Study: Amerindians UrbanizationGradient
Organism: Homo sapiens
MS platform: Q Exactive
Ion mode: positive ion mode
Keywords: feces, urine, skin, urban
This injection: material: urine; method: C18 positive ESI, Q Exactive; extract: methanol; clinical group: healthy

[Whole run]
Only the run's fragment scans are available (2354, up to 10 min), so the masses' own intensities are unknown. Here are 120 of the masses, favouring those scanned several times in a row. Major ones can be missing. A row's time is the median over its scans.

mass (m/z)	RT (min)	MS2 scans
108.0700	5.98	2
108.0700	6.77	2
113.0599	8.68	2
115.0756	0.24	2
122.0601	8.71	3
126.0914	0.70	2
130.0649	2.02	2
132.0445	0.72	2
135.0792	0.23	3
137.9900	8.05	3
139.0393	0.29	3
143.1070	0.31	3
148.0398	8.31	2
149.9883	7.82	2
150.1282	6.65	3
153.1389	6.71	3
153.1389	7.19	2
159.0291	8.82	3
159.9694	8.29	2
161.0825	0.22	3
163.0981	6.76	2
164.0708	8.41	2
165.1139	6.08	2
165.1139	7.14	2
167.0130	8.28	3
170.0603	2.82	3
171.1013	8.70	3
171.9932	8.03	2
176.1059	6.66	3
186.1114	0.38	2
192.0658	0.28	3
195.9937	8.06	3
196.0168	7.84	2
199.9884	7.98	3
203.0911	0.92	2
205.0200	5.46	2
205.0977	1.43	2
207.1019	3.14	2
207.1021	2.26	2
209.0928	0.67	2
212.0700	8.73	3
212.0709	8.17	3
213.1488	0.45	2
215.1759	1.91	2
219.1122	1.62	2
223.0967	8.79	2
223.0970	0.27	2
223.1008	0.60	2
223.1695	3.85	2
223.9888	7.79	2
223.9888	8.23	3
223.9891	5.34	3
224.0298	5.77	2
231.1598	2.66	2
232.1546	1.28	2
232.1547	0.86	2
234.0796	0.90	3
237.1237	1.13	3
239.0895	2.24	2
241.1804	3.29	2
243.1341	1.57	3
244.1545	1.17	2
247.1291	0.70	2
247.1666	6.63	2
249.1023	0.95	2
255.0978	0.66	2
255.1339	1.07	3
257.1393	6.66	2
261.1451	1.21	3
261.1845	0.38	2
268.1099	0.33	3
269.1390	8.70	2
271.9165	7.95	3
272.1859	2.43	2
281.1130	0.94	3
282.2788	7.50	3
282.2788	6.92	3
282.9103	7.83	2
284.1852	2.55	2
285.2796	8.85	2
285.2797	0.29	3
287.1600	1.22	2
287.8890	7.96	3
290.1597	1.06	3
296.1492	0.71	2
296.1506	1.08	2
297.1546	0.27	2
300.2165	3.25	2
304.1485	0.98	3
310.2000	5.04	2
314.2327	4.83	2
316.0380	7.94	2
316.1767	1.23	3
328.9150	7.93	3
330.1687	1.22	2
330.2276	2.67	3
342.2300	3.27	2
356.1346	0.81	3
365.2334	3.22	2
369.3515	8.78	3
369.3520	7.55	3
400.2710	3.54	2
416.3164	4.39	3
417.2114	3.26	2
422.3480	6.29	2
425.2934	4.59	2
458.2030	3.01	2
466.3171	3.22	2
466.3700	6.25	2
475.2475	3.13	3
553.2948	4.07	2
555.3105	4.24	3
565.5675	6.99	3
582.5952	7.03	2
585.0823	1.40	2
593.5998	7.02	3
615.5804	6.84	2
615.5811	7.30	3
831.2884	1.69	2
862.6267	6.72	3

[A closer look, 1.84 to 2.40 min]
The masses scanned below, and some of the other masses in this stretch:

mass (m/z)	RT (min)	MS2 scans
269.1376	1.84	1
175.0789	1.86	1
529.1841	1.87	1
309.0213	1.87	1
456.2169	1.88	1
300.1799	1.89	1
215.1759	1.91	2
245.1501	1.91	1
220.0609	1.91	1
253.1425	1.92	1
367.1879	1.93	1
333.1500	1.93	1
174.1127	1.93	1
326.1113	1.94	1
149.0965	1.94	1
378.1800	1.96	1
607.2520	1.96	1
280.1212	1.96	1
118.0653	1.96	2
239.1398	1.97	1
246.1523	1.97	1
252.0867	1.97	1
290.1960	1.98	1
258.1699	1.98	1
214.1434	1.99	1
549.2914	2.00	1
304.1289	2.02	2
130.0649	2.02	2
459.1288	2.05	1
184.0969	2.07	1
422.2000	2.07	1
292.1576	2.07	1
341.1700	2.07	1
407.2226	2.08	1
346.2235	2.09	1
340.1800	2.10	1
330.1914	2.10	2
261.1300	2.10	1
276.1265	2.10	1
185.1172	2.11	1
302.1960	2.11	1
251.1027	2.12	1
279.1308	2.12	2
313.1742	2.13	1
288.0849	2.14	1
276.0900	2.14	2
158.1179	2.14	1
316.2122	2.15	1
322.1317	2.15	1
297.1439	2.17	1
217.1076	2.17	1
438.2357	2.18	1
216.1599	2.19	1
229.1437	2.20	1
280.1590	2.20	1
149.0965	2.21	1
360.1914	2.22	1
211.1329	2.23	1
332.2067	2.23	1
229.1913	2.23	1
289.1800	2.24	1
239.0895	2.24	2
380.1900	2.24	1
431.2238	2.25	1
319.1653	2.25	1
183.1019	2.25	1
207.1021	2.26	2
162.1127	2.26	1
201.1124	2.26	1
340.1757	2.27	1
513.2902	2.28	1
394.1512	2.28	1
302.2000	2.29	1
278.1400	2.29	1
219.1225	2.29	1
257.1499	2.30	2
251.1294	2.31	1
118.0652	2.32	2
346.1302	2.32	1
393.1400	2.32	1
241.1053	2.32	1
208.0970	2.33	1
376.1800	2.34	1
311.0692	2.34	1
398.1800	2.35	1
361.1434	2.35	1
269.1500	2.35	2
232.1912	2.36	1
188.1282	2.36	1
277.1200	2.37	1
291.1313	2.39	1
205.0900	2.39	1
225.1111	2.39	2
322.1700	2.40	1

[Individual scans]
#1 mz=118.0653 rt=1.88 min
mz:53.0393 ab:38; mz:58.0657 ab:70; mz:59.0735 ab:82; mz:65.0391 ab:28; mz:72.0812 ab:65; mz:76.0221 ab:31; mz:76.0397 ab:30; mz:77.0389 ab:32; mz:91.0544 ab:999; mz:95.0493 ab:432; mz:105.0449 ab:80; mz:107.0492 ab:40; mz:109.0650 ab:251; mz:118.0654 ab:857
Composition C8H8N+; not identified further. (p = 1.00).
Peak assignments: m/z 91.0544 C7H7+ loss of HCN; m/z 118.0654 precursor

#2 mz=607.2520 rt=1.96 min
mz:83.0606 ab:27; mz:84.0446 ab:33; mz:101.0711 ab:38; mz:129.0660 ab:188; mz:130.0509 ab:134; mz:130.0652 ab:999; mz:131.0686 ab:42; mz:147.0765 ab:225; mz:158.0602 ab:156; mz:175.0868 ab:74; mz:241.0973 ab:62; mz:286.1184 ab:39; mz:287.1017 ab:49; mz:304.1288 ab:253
Composition C30H35N6O8+; not identified further. (p = 0.99). Likely class: Carboxylic acids and derivatives.
Peak assignments: m/z 129.0660 C5H9N2O2+; m/z 130.0509 C5H8NO3+; m/z 130.0652 C9H8N+; m/z 147.0765 C5H11N2O3+; m/z 158.0602 C10H8NO+; m/z 175.0868 C10H11N2O+; m/z 241.0973 C14H13N2O2+; m/z 304.1288 C15H18N3O4+

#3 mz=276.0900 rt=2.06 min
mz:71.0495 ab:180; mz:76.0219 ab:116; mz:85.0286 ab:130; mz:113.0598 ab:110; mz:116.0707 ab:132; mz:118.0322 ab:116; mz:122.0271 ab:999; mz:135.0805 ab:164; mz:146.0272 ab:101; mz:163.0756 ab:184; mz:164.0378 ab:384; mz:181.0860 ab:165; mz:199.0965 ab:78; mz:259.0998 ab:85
Likely formula C11H17NO5S ([M+H]+, ion C11H18NO5S+). (p = 0.95).
Ranked candidates for C11H17NO5S [M+H]+: 17% CC=CC(CC(=O)O)SCC(NC(C)=O)C(=O)O (in silico); 5% 6-[(2S)-2-acetamido-2-carboxyethyl]sulfanylhex-3-enoic acid, CC(=O)NC(CSCCC=CCC(=O)O)C(=O)O; 78% none of these
Peak assignments: m/z 71.0495 C4H7O+; m/z 76.0219 C2H6NS+; m/z 85.0286 C4H5O2+ loss of C7H13NO3S; m/z 113.0598 C6H9O2+ loss of C5H9NO3S; m/z 116.0707 C5H10NO2+ loss of C6H8O3S; m/z 118.0322 C4H8NOS+ loss of C7H10O4; m/z 122.0271 C3H8NO2S+ loss of C8H10O3; m/z 135.0805 C9H11O+ loss of C2H7NO4S; m/z 146.0272 C5H8NO2S+ loss of C6H10O3; m/z 163.0756 C10H11O2+; m/z 164.0378 C5H10NO3S+ loss of C6H8O2; m/z 181.0860 C10H13O3+ loss of CH5NO2S; m/z 199.0965 C10H15O4+ loss of CH3NOS

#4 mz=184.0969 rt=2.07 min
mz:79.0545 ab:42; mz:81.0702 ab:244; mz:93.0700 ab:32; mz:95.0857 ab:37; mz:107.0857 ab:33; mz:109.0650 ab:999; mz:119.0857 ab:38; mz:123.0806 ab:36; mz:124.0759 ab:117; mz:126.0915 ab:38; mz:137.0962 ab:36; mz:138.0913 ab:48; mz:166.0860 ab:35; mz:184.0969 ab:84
Likely formula C9H13NO3 ([M+H]+, ion C9H14NO3+). (p = 0.70). Likely class: Carboxylic acids and derivatives.
Peak assignments: m/z 79.0545 C6H7+ loss of C3H7NO3; m/z 81.0702 C6H9+ loss of C3H5NO3; m/z 109.0650 C7H9O+ loss of C2H5NO2; m/z 124.0759 C7H10NO+ loss of C2H4O2; m/z 138.0913 C8H12NO+ loss of CH2O2; m/z 184.0969 precursor

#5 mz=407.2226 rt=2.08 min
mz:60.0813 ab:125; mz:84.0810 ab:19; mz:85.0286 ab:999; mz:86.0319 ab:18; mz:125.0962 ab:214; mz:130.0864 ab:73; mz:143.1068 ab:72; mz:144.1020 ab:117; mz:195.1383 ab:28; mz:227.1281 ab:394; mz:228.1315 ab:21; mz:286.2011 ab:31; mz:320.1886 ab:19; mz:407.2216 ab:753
Likely formula C18H34N2O6S ([M+H]+, ion C18H35N2O6S+). (p = 0.92).
Ranked candidates for C18H34N2O6S [M+H]+: 19% CCCCCC(CC(=O)OC(CC(=O)[O-])C[N+](C)(C)C)SCC(N)C(=O)O (in silico); 81% none of these
Peak assignments: m/z 60.0813 C3H10N+; m/z 85.0286 C4H5O2+; m/z 125.0962 C8H13O+; m/z 130.0864 C6H12NO2+; m/z 143.1068 C8H15O2+; m/z 144.1020 C7H14NO2+; m/z 227.1281 C12H19O4+ loss of C6H16N2O2S; m/z 407.2216 precursor

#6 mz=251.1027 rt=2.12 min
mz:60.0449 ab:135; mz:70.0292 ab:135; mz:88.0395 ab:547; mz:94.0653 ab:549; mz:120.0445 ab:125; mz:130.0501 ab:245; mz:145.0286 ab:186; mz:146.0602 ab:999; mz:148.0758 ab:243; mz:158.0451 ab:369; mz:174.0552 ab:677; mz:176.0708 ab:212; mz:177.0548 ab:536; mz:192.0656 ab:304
[M+H]+ of C12H14N2O4; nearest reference CC(=O)NC(CC(=O)c1ccccc1N)C(=O)O, or a close isomer.
Peak assignments: m/z 60.0449 C2H6NO+ loss of C10H9NO3; m/z 70.0292 C3H4NO+ loss of C9H11NO3; m/z 88.0395 C3H6NO2+ loss of C9H9NO2; m/z 94.0653 C6H8N+ loss of C6H7NO4; m/z 120.0445 C7H6NO+ loss of C5H9NO3; m/z 130.0501 C5H8NO3+ loss of C7H7NO; m/z 146.0602 C9H8NO+ loss of C3H7NO3; m/z 158.0451 C6H8NO4+ loss of C6H7N; m/z 174.0552 C10H8NO2+ loss of C2H7NO2; m/z 192.0656 C10H10NO3+ loss of C2H5NO

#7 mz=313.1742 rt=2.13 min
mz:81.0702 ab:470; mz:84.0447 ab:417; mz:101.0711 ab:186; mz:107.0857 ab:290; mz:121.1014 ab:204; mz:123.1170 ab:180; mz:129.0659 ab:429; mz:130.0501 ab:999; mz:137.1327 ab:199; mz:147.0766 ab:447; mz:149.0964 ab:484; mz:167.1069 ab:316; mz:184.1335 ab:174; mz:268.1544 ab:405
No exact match. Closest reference: FA 11:2 amide of glutamine ([M+H]+ 311.1965), shifted by +1.9793 (+O -CH2). Likely C15H24N2O5, observed as [M+H]+. The scaffold is a hypothesis.
Peak assignments: m/z 81.0702 C6H9+; m/z 84.0447 C4H6NO+; m/z 101.0711 C4H9N2O+; m/z 107.0857 C8H11+; m/z 121.1014 C9H13+ loss of C6H12N2O5; m/z 123.1170 C9H15+ loss of C6H10N2O5; m/z 129.0659 C5H9N2O2+ loss of C10H16O3; m/z 130.0501 C5H8NO3+ loss of C10H17NO2; m/z 137.1327 C10H17+ loss of C5H8N2O5; m/z 147.0766 C5H11N2O3+ loss of C10H14O2; m/z 149.0964 C10H13O+ loss of C5H12N2O4; m/z 167.1069 C10H15O2+ loss of C5H10N2O3; m/z 184.1335 C10H18NO2+ loss of C5H7NO3; m/z 268.1544 C14H22NO4+ loss of CH3NO

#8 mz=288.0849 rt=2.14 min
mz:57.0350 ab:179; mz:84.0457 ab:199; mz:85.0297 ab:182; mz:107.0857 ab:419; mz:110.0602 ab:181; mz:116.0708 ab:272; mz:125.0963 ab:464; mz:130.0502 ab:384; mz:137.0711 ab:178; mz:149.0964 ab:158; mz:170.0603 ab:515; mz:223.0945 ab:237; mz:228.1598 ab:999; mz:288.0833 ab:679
Fragments with one fitting formula: 149.0964 C10H13O+, 130.0502 C5H8NO3+, 116.0708 C5H10NO2+, 107.0857 C8H11+.

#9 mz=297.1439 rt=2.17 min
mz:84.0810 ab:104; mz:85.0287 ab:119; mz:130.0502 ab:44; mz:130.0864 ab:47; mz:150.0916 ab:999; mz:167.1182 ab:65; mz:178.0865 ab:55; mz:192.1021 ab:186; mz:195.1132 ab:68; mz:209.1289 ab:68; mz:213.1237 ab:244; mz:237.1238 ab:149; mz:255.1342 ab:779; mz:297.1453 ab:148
Likely formula C14H20N2O5 ([M+H]+, ion C14H21N2O5+). (p = 0.86).
Peak assignments: m/z 84.0810 C5H10N+; m/z 85.0287 C4H5O2+; m/z 130.0502 C5H8NO3+ loss of C9H13NO2; m/z 130.0864 C6H12NO2+ loss of C8H9NO3; m/z 150.0916 C9H12NO+ loss of C5H9NO4; m/z 167.1182 C9H15N2O+ loss of C5H6O4; m/z 178.0865 C10H12NO2+ loss of C4H9NO3; m/z 192.1021 C11H14NO2+ loss of C3H7NO3; m/z 195.1132 C10H15N2O2+ loss of C4H6O3; m/z 209.1289 C11H17N2O2+ loss of C3H4O3; m/z 213.1237 C10H17N2O3+ loss of C4H4O2; m/z 237.1238 C12H17N2O3+ loss of C2H4O2; m/z 255.1342 C12H19N2O4+ loss of C2H2O; m/z 297.1453 precursor

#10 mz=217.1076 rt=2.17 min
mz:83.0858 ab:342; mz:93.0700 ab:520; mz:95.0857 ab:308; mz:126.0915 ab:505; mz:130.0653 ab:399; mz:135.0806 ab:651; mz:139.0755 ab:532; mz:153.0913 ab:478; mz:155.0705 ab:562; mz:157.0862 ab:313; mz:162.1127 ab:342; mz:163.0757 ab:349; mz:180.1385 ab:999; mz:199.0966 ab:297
Likely formula C10H16O5 ([M+H]+, ion C10H17O5+). (p = 0.89).
Peak assignments: m/z 83.0858 C6H11+ loss of C4H6O5; m/z 93.0700 C7H9+ loss of C3H8O5; m/z 95.0857 C7H11+ loss of C3H6O5; m/z 135.0806 C9H11O+; m/z 139.0755 C8H11O2+ loss of C2H6O3; m/z 153.0913 C9H13O2+ loss of CH2O2 + H2O; m/z 155.0705 C8H11O3+ loss of C2H6O2; m/z 157.0862 C8H13O3+ loss of C2H4O2; m/z 163.0757 C10H11O2+ loss of 3 H2O; m/z 199.0966 C10H15O4+ loss of H2O

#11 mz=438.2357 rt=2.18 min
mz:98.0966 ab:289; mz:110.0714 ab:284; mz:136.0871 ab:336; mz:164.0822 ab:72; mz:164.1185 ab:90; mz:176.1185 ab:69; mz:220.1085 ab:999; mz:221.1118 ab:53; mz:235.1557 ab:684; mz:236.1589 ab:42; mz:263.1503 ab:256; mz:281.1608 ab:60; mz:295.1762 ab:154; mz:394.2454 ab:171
Neutral losses: CO2 to 394.2454, C8H13NO5 to 235.1557. Fragments with one fitting formula: 98.0966 C6H12N+.

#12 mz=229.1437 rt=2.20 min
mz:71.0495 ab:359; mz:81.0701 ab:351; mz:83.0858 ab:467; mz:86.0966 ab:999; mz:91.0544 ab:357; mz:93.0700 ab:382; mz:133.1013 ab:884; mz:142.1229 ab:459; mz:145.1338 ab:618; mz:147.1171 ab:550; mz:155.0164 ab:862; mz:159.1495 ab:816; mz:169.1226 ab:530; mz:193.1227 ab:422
Neutral losses: 2 H2O to 193.1227, C2H4O2 to 169.1226, C6H10O4 to 83.0858. Fragments with one fitting formula: 93.0700 C7H9+, 86.0966 C5H12N+, 83.0858 C6H11+, 81.0701 C6H9+, 71.0495 C4H7O+. Commonly read as 86.0966 (leucine or isoleucine immonium), though other structures fit.

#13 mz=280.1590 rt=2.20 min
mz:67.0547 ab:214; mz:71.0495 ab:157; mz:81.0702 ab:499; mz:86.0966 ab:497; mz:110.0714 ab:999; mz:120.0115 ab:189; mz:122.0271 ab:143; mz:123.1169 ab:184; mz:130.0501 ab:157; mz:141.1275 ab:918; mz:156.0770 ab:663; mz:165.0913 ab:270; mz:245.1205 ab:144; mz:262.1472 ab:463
Tentative composition C12H26NO4S+. This scan alone may not settle the call. (p = 0.53).
Ranked candidates for C12H25NO4S [M+H]+: 28% S-(1,4-dihydroxynonan-3-yl)-cysteine, CCCCCC(O)C(CCO)SCC(N)C(=O)O; 72% none of these
Peak assignments: m/z 67.0547 C5H7+; m/z 71.0495 C4H7O+; m/z 81.0702 C6H9+; m/z 86.0966 C5H12N+ loss of C7H14O4S; m/z 120.0115 C3H6NO2S+ loss of C9H20O2; m/z 122.0271 C3H8NO2S+ loss of C9H18O2; m/z 123.1169 C9H15+; m/z 130.0501 C5H8NO3+; m/z 141.1275 C9H17O+ loss of C3H9NO3S; m/z 165.0913 C10H13O2+; m/z 245.1205 C12H21O3S+ loss of H2O + NH3; m/z 262.1472 C12H24NO3S+ loss of H2O

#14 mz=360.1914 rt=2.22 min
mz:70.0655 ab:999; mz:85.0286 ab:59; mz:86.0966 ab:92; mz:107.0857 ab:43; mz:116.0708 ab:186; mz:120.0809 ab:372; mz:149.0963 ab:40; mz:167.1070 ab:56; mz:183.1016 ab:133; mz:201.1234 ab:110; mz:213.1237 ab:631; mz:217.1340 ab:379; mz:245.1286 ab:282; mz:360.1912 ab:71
[M+H]+ of C19H25N3O4; probably Phe-Pro-Pro, NC(Cc1ccccc1)C(=O)N1CCCC1C(=O)N1CCCC1C(=O)O or a near isomer. (p = 0.75).
Peak assignments: m/z 70.0655 C4H8N+; m/z 85.0286 C4H5O2+; m/z 86.0966 C5H12N+; m/z 107.0857 C8H11+; m/z 116.0708 C5H10NO2+; m/z 120.0809 C8H10N+; m/z 149.0963 C10H13O+; m/z 167.1070 C10H15O2+ loss of C9H11N3O2; m/z 183.1016 C10H15O3+ loss of C9H11N3O; m/z 201.1234 C9H17N2O3+ loss of C10H9NO; m/z 213.1237 C10H17N2O3+ loss of C9H9NO; m/z 217.1340 C13H17N2O+ loss of C6H9NO3; m/z 245.1286 C14H17N2O2+ loss of C5H9NO2; m/z 360.1912 precursor

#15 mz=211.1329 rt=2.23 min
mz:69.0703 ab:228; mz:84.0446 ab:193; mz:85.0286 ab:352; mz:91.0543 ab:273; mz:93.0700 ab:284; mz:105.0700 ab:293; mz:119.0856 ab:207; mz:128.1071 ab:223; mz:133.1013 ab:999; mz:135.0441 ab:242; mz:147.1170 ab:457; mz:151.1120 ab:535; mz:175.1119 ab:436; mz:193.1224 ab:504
Neutral losses: H2O to 193.1224, 2 H2O to 175.1119, C2H4O2 to 151.1120, CH2O2 + H2O to 147.1170. Fragments with one fitting formula: 147.1170 C11H15+, 133.1013 C10H13+, 119.0856 C9H11+, 105.0700 C8H9+, 93.0700 C7H9+, 91.0543 C7H7+, 85.0286 C4H5O2+, 69.0703 C5H9+. Commonly read as 91.0543 (benzyl or tropylium), though other structures fit.

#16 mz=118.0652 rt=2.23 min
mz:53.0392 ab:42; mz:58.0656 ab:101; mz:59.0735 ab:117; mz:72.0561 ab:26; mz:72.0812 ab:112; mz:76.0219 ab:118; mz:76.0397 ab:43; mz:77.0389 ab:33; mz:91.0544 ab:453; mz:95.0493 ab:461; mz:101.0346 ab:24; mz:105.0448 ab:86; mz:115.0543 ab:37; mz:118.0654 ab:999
Composition C8H8N+; not identified further.

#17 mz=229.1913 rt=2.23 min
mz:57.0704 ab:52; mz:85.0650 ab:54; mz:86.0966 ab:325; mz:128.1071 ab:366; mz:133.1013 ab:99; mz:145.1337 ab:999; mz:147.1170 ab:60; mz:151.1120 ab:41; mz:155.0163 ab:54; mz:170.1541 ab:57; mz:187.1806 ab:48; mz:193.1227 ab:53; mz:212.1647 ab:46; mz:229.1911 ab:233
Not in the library, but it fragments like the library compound (CCC(=O)NCCCCCNC(C)=O) offset by +28.0313 = +C2H4. That gives C12H24N2O2 ([M+H]+). Treat the relationship as a lead only.
Peak assignments: m/z 85.0650 C5H9O+ loss of C7H16N2O; m/z 86.0966 C5H12N+ loss of C7H13NO2; m/z 128.1071 C7H14NO+ loss of C5H11NO; m/z 145.1337 C7H17N2O+ loss of C5H8O; m/z 170.1541 C10H20NO+ loss of C2H5NO; m/z 187.1806 C10H23N2O+ loss of C2H2O; m/z 212.1647 C12H22NO2+ loss of NH3; m/z 229.1911 precursor

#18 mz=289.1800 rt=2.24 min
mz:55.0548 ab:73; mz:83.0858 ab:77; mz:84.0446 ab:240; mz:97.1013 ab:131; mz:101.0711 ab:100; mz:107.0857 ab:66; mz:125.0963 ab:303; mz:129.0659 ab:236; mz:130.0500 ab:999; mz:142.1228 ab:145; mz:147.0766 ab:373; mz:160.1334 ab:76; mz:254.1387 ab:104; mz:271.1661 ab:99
Tentative composition C18H25O3+. Some main peaks are unassigned, so the spectrum may be mixed.

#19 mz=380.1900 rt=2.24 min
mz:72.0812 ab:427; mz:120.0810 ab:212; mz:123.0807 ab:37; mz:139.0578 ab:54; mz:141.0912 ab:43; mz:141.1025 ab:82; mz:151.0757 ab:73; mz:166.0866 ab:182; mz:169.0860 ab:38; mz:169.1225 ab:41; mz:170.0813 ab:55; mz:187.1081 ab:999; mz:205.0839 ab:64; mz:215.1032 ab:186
Tentative composition C16H30NO9+. This scan alone may not settle the call. Some main peaks are unassigned, so the spectrum may be mixed.

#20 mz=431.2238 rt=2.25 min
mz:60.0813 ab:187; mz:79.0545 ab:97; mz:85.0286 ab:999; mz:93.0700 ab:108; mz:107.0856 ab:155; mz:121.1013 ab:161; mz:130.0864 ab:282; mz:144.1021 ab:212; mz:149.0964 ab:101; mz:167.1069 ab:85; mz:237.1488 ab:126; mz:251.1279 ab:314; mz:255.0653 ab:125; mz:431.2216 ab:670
Tentative composition C20H35N2O6S+. (p = 0.59).
Peak assignments: m/z 60.0813 C3H10N+; m/z 79.0545 C6H7+; m/z 85.0286 C4H5O2+; m/z 93.0700 C7H9+; m/z 107.0856 C8H11+; m/z 121.1013 C9H13+; m/z 130.0864 C6H12NO2+; m/z 144.1021 C7H14NO2+; m/z 149.0964 C10H13O+; m/z 167.1069 C10H15O2+; m/z 237.1488 C14H21O3+ loss of C6H14N2O3S; m/z 251.1279 C14H19O4+ loss of C6H16N2O2S; m/z 255.0653 C7H15N2O6S+ loss of C13H20; m/z 431.2216 precursor

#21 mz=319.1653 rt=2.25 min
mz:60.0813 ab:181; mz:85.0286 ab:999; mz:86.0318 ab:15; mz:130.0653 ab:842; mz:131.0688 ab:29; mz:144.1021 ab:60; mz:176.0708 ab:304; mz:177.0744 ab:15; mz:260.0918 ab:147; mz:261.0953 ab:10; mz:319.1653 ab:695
[M+H]+ of C17H22N2O4; best candidate, uncertain: C[N+](C)(C)CC(CC(=O)[O-])OC(=O)Cc1c[nH]c2ccccc12. (p = 0.63). Likely class: Indoles and derivatives.
Ranked candidates for C17H22N2O4 [M+H]+: 63% C[N+](C)(C)CC(CC(=O)[O-])OC(=O)Cc1c[nH]c2ccccc12; 37% none of these
Peak assignments: m/z 60.0813 C3H10N+; m/z 85.0286 C4H5O2+; m/z 130.0653 C9H8N+ loss of C8H15NO4; m/z 144.1021 C7H14NO2+ loss of C10H9NO2; m/z 176.0708 C10H10NO2+ loss of C7H13NO2; m/z 260.0918 C14H14NO4+ loss of C3H9N; m/z 319.1653 precursor

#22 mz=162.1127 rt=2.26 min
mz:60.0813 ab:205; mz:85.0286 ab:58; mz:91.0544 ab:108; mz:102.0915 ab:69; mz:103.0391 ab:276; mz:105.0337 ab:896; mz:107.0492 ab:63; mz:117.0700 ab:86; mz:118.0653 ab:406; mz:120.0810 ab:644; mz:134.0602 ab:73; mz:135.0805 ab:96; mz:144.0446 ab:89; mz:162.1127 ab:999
Composition C7H16NO3+; not identified further.

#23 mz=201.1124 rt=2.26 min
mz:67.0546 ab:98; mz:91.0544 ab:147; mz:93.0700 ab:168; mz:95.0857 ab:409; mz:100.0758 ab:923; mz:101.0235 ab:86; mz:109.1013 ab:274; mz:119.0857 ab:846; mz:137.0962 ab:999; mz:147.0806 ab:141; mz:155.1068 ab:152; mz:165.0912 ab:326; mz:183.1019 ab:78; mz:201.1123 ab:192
Likely formula C10H16O4 ([M+H]+, ion C10H17O4+). (p = 0.75).
Peak assignments: m/z 67.0546 C5H7+ loss of C5H10O4; m/z 91.0544 C7H7+; m/z 93.0700 C7H9+ loss of C3H8O4; m/z 95.0857 C7H11+ loss of C3H6O4; m/z 101.0235 C4H5O3+ loss of C6H12O; m/z 109.1013 C8H13+ loss of C2H4O4; m/z 119.0857 C9H11+; m/z 137.0962 C9H13O+ loss of CH2O2 + H2O; m/z 147.0806 C10H11O+ loss of 3 H2O; m/z 155.1068 C9H15O2+ loss of CH2O2; m/z 165.0912 C10H13O2+ loss of 2 H2O; m/z 183.1019 C10H15O3+ loss of H2O; m/z 201.1123 precursor

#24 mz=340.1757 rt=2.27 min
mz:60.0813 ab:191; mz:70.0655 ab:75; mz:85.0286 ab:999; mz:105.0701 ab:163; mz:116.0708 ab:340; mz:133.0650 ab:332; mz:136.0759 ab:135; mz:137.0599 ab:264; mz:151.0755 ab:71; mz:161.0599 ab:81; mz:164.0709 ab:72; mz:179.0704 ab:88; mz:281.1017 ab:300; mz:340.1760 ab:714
Likely formula C17H25NO6 ([M+H]+, ion C17H26NO6+). (p = 0.85).
Peak assignments: m/z 60.0813 C3H10N+; m/z 70.0655 C4H8N+; m/z 85.0286 C4H5O2+; m/z 105.0701 C8H9+; m/z 116.0708 C5H10NO2+; m/z 133.0650 C9H9O+; m/z 136.0759 C8H10NO+; m/z 137.0599 C8H9O2+; m/z 151.0755 C9H11O2+ loss of C8H15NO4; m/z 161.0599 C10H9O2+ loss of C7H17NO4; m/z 164.0709 C9H10NO2+ loss of C8H16O4; m/z 179.0704 C10H11O3+ loss of C7H15NO3; m/z 281.1017 C14H17O6+ loss of C3H9N; m/z 340.1760 precursor

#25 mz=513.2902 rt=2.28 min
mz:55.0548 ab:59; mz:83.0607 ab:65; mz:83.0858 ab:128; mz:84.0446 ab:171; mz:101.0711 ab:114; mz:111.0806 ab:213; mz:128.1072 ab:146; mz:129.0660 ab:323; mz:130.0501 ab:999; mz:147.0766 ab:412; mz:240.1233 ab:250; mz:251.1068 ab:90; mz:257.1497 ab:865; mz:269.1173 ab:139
Tentative composition C24H41N4O8+. (p = 0.89).
Peak assignments: m/z 55.0548 C4H7+; m/z 83.0607 C4H7N2+; m/z 83.0858 C6H11+; m/z 84.0446 C4H6NO+; m/z 101.0711 C4H9N2O+; m/z 111.0806 C7H11O+; m/z 128.1072 C7H14NO+; m/z 129.0660 C5H9N2O2+; m/z 130.0501 C5H8NO3+; m/z 147.0766 C5H11N2O3+; m/z 240.1233 C12H18NO4+; m/z 251.1068 C17H15O2+; m/z 257.1497 C12H21N2O4+; m/z 269.1173 C17H17O3+

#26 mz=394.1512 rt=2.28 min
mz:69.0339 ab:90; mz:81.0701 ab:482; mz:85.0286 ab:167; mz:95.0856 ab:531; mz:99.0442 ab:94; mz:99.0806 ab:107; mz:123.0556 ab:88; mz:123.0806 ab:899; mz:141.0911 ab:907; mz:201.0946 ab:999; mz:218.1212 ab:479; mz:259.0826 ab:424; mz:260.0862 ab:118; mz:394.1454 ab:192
Fragments with one fitting formula: 123.0556 C6H7N2O+, 95.0856 C7H11+, 85.0286 C4H5O2+, 81.0701 C6H9+, 69.0339 C4H5O+.

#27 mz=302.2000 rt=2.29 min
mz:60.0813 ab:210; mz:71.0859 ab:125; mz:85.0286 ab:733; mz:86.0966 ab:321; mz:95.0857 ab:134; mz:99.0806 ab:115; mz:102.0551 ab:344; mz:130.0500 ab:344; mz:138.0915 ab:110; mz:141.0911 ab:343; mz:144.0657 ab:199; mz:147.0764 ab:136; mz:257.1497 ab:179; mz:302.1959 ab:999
Fragments with one fitting formula: 102.0551 C4H8NO2+, 95.0857 C7H11+, 86.0966 C5H12N+, 85.0286 C4H5O2+, 71.0859 C5H11+, 60.0813 C3H10N+. Commonly read as 86.0966 (leucine or isoleucine immonium), 85.0286 (the acylcarnitine marker), though other structures fit.

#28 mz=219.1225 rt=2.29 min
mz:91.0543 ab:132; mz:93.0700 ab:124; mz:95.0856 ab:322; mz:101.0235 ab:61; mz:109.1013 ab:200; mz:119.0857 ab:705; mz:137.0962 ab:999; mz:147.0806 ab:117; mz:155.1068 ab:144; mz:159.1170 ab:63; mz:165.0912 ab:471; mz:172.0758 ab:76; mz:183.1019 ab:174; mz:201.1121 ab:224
[M+H]+ of C10H18O5; a weak lead is 4-hydroxydecanedioic acid, O=C(O)CCCCCC(O)CCC(=O)O or something close to it. (p = 0.68).
Peak assignments: m/z 91.0543 C7H7+; m/z 93.0700 C7H9+; m/z 95.0856 C7H11+ loss of C3H8O5; m/z 101.0235 C4H5O3+ loss of C6H14O2; m/z 109.1013 C8H13+ loss of C2H6O5; m/z 119.0857 C9H11+; m/z 137.0962 C9H13O+; m/z 147.0806 C10H11O+; m/z 155.1068 C9H15O2+ loss of CH2O2 + H2O; m/z 165.0912 C10H13O2+ loss of 3 H2O; m/z 183.1019 C10H15O3+ loss of 2 H2O; m/z 201.1121 C10H17O4+ loss of H2O

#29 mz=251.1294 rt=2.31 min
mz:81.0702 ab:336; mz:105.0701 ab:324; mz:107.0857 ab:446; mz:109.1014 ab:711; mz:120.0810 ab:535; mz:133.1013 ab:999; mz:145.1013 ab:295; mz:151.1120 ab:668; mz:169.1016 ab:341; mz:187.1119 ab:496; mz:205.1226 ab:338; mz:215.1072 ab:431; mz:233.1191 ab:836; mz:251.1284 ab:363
Neutral losses: H2O to 233.1191. Fragments with one fitting formula: 145.1013 C11H13+, 133.1013 C10H13+, 120.0810 C8H10N+, 109.1014 C8H13+, 107.0857 C8H11+, 105.0701 C8H9+, 81.0702 C6H9+. Commonly read as 120.0810 (phenylalanine immonium), though other structures fit.

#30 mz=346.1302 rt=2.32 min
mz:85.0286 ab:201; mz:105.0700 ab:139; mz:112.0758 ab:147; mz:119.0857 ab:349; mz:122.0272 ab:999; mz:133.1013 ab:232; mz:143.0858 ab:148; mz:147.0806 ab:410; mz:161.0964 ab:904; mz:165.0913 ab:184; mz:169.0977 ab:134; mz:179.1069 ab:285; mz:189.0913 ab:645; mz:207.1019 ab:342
Likely formula C15H23NO6S ([M+H]+, ion C15H24NO6S+). (p = 0.70).
Peak assignments: m/z 85.0286 C4H5O2+; m/z 105.0700 C8H9+; m/z 112.0758 C6H10NO+; m/z 119.0857 C9H11+; m/z 122.0272 C3H8NO2S+; m/z 133.1013 C10H13+; m/z 143.0858 C11H11+; m/z 147.0806 C10H11O+ loss of C5H13NO5S; m/z 161.0964 C11H13O+ loss of C4H11NO5S; m/z 165.0913 C10H13O2+ loss of C5H11NO4S; m/z 179.1069 C11H15O2+ loss of C4H9NO4S; m/z 189.0913 C12H13O2+; m/z 207.1019 C12H15O3+ loss of C3H9NO3S

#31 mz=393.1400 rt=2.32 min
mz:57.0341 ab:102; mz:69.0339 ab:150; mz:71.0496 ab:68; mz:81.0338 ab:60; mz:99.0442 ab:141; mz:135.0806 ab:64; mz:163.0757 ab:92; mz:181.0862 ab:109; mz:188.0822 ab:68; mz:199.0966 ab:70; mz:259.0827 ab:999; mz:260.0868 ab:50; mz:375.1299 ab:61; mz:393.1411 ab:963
Likely formula C17H20N4O7 ([M+H]+, ion C17H21N4O7+). (p = 0.79).
Ranked candidates for C17H20N4O7 [M+H]+: 6% Cc1cc2nc3c(=O)[nH]c(=O)nc-3n(CC(O)C(O)C(O)CO)c2cc1CO; 5% Riboflavol, Cc1cc2nc3c(=O)n(O)c(=O)nc-3n(CC(O)C(O)C(O)CO)c2cc1C; 3% Cc1cc2c(nc3c(=O)[nH]c(=O)nc-3n2CC(O)C(O)C(O)CO)c(O)c1C (in silico); 86% none of these
Peak assignments: m/z 57.0341 C3H5O+; m/z 69.0339 C4H5O+; m/z 71.0496 C4H7O+; m/z 81.0338 C5H5O+; m/z 99.0442 C5H7O2+; m/z 135.0806 C9H11O+; m/z 163.0757 C10H11O2+; m/z 181.0862 C10H13O3+; m/z 188.0822 C10H10N3O+; m/z 199.0966 C10H15O4+ loss of C7H6N4O3; m/z 375.1299 C17H19N4O6+ loss of H2O; m/z 393.1411 precursor

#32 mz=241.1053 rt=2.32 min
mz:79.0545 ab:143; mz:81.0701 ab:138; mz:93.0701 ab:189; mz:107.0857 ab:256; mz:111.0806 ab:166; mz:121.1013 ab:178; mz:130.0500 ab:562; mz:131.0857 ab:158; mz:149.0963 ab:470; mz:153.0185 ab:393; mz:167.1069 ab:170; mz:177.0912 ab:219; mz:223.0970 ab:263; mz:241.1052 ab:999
Comes out with scan 28, and together they fit one molecule, C10H18O5, as [M+H]+ there and [M+Na]+ here. From this scan alone: Fragments with one fitting formula: 131.0857 C10H11+, 121.1013 C9H13+, 107.0857 C8H11+, 93.0701 C7H9+, 81.0701 C6H9+, 79.0545 C6H7+.

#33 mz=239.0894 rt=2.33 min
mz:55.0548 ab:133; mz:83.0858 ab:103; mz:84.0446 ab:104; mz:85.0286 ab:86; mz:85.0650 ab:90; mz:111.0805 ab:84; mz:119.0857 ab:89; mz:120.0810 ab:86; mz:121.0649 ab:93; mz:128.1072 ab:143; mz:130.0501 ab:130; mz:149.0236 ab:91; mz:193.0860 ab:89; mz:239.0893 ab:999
Appears at about the same time as scan 10, and the two masses fit one molecule, C10H16O5, as [M+H]+ there and [M+Na]+ here. Going by this scan only: Fragments with one fitting formula: 130.0501 C5H8NO3+, 120.0810 C8H10N+, 85.0286 C4H5O2+, 84.0446 C4H6NO+, 83.0858 C6H11+, 55.0548 C4H7+. Commonly read as 120.0810 (phenylalanine immonium), 84.0446 (glutamate or glutamine fragment), though other structures fit.

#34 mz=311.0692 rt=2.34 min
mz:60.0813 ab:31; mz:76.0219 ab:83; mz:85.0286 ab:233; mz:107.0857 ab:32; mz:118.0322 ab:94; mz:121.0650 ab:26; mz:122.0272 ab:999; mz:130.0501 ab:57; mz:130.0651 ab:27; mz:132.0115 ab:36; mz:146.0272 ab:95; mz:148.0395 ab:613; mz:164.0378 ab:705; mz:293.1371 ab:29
Likely formula C13H14N2O5S ([M+H]+, ion C13H15N2O5S+). (p = 0.96). Likely class: Carboxylic acids and derivatives.
Peak assignments: m/z 76.0219 C2H6NS+; m/z 85.0286 C4H5O2+; m/z 118.0322 C4H8NOS+ loss of C9H7NO4; m/z 122.0272 C3H8NO2S+ loss of C10H7NO3; m/z 130.0501 C5H8NO3+ loss of C8H7NO2S; m/z 146.0272 C5H8NO2S+ loss of C8H7NO3; m/z 148.0395 C8H6NO2+ loss of C5H9NO3S; m/z 164.0378 C5H10NO3S+ loss of C8H5NO2

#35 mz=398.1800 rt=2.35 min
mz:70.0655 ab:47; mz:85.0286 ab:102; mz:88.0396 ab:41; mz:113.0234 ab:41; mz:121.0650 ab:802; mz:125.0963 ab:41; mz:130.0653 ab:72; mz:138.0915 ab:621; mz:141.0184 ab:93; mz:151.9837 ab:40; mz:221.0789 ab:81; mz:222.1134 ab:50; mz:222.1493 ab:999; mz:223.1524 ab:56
Likely formula C19H27NO8 ([M+H]+, ion C19H28NO8+). (p = 0.98).
Ranked candidates for C19H27NO8 [M+H]+: 12% CC(C)CC(=O)NCCc1ccc(OC2OC(C(=O)O)C(O)C(O)C2O)cc1 (in silico); 4% CCCCC(=O)NCCc1ccc(OC2OC(C(=O)O)C(O)C(O)C2O)cc1 (in silico); 84% none of these
Peak assignments: m/z 70.0655 C4H8N+; m/z 85.0286 C4H5O2+; m/z 88.0396 C3H6NO2+; m/z 113.0234 C5H5O3+; m/z 121.0650 C8H9O+; m/z 125.0963 C8H13O+; m/z 130.0653 C9H8N+; m/z 138.0915 C8H12NO+; m/z 141.0184 C6H5O4+; m/z 222.1134 C12H16NO3+ loss of C7H12O5; m/z 222.1493 C13H20NO2+ loss of C6H8O6

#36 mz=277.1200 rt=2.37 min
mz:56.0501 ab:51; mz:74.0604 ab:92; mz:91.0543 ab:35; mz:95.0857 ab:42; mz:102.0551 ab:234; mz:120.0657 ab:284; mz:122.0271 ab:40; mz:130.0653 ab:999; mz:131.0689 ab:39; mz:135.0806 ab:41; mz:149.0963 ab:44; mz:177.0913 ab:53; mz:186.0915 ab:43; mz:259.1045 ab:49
Tentative composition C14H17N2O4+. (p = 0.56).
Ranked candidates for C14H16N2O4 [M+H]+: 22% 3-hydroxy-2-[[2-(1H-indol-3-yl)acetyl]amino]butanoic acid, CC(O)C(NC(=O)Cc1c[nH]c2ccccc12)C(=O)O; 78% none of these
Peak assignments: m/z 56.0501 C3H6N+; m/z 74.0604 C3H8NO+; m/z 95.0857 C7H11+ loss of C7H6N2O4; m/z 102.0551 C4H8NO2+ loss of C10H9NO2; m/z 120.0657 C4H10NO3+ loss of C10H7NO; m/z 130.0653 C9H8N+ loss of C5H9NO4; m/z 135.0806 C9H11O+ loss of C5H6N2O3; m/z 149.0963 C10H13O+ loss of C4H4N2O3; m/z 177.0913 C11H13O2+ loss of C3H4N2O2; m/z 186.0915 C12H12NO+ loss of C2H5NO3

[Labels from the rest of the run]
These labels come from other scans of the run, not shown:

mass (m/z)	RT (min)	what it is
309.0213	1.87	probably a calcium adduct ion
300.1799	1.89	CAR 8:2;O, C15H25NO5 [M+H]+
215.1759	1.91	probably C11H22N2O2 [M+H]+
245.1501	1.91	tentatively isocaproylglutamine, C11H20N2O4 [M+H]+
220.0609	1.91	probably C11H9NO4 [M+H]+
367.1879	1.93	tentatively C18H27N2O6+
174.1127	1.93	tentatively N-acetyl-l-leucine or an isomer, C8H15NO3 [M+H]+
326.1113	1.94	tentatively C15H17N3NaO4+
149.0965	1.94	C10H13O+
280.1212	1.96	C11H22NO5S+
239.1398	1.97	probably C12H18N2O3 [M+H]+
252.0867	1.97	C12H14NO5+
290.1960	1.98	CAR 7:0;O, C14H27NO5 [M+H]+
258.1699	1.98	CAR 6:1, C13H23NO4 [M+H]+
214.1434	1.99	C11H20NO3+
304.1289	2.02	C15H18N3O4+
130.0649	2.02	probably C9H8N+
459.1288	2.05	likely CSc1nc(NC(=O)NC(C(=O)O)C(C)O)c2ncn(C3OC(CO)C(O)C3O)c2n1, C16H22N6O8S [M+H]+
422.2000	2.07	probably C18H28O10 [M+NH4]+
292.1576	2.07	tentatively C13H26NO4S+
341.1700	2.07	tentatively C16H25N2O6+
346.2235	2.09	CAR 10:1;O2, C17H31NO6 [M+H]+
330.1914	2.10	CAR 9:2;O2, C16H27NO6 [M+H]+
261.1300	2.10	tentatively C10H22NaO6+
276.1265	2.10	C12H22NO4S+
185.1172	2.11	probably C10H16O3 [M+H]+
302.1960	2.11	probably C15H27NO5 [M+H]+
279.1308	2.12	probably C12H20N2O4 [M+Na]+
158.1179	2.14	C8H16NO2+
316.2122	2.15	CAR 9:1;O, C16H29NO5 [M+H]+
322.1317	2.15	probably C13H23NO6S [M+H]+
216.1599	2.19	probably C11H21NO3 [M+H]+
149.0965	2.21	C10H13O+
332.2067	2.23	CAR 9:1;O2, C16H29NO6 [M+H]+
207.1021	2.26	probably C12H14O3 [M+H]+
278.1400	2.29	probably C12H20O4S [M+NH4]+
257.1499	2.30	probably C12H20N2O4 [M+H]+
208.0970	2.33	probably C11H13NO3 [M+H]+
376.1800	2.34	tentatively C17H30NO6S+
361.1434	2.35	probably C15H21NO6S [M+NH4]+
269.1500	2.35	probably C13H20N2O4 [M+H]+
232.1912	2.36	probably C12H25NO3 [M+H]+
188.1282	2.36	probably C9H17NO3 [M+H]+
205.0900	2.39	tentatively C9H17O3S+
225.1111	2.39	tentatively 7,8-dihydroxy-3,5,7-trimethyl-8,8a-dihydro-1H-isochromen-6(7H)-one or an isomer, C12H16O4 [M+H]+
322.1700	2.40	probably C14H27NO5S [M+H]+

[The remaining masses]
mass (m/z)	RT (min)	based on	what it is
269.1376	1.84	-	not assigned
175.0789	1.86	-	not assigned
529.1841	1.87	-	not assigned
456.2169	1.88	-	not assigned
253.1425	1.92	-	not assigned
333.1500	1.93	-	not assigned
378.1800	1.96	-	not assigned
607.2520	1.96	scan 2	C30H35N6O8+
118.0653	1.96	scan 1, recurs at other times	C8H8N+ (perhaps background, or a peak's tail)
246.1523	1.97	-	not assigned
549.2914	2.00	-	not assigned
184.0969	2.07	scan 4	probably C9H13NO3 [M+H]+
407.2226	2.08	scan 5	probably C18H34N2O6S [M+H]+
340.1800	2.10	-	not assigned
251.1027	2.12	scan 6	tentatively CC(=O)NC(CC(=O)c1ccccc1N)C(=O)O or an isomer, C12H14N2O4 [M+H]+
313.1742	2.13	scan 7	probably C15H24N2O5 [M+H]+
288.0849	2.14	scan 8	not assigned
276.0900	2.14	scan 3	probably C11H17NO5S [M+H]+
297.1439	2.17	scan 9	probably C14H20N2O5 [M+H]+
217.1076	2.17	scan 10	probably C10H16O5 [M+H]+
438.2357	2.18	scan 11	not assigned
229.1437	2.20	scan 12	not assigned
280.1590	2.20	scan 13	tentatively C12H26NO4S+
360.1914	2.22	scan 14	likely Phe-Pro-Pro or an isomer, C19H25N3O4 [M+H]+
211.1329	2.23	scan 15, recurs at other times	not assigned (perhaps background, or a peak's tail)
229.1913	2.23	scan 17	probably C12H24N2O2 [M+H]+
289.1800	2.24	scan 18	tentatively C18H25O3+ (the spectrum may be mixed)
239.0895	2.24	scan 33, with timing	probably [M+Na]+ of the molecule that gives 217.1076 (C10H16O5)
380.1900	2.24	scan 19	tentatively C16H30NO9+ (the spectrum may be mixed)
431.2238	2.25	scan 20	tentatively C20H35N2O6S+
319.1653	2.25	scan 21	tentatively C[N+](C)(C)CC(CC(=O)[O-])OC(=O)Cc1c[nH]c2ccccc12, C17H22N2O4 [M+H]+
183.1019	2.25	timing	probably [M+H-2H2O]+ of the molecule that gives 219.1225 (tentatively 4-hydroxydecanedioic acid or an isomer)
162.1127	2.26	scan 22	probably C7H16NO3+
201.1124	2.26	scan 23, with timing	probably [M+H-H2O]+ of the molecule that gives 219.1225 (tentatively 4-hydroxydecanedioic acid or an isomer)
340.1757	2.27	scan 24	probably C17H25NO6 [M+H]+
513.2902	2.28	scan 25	tentatively C24H41N4O8+
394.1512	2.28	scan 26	not assigned
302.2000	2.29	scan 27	not assigned
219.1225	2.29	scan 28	tentatively 4-hydroxydecanedioic acid or an isomer, C10H18O5 [M+H]+
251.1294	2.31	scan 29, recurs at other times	not assigned (perhaps background, or a peak's tail)
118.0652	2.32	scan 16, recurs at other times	probably C8H8N+ (perhaps background, or a peak's tail)
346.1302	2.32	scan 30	probably C15H23NO6S [M+H]+
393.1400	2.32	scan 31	probably C17H20N4O7 [M+H]+
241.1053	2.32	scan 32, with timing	probably [M+Na]+ of the molecule that gives 219.1225 (tentatively 4-hydroxydecanedioic acid or an isomer)
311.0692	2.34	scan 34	probably C13H14N2O5S [M+H]+
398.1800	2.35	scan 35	probably C19H27NO8 [M+H]+
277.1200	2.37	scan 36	tentatively C14H17N2O4+
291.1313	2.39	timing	probably [M+Na]+ of the molecule that gives 269.1500 (C13H20N2O4)

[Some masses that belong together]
- At 2.17 min, 2 masses probably come from one molecule, C10H16O5: 217.1076 [M+H]+ and 239.0895 [M+Na]+.
- At 2.29 min, 4 masses probably come from one molecule, tentatively 4-hydroxydecanedioic acid or an isomer (C10H18O5): 219.1225 [M+H]+, 241.1053 [M+Na]+, 201.1124 [M+H-H2O]+ and 183.1019 [M+H-2H2O]+.
- At 2.35 min, 2 masses probably come from one molecule, C13H20N2O4: 269.1500 [M+H]+ and 291.1313 [M+Na]+.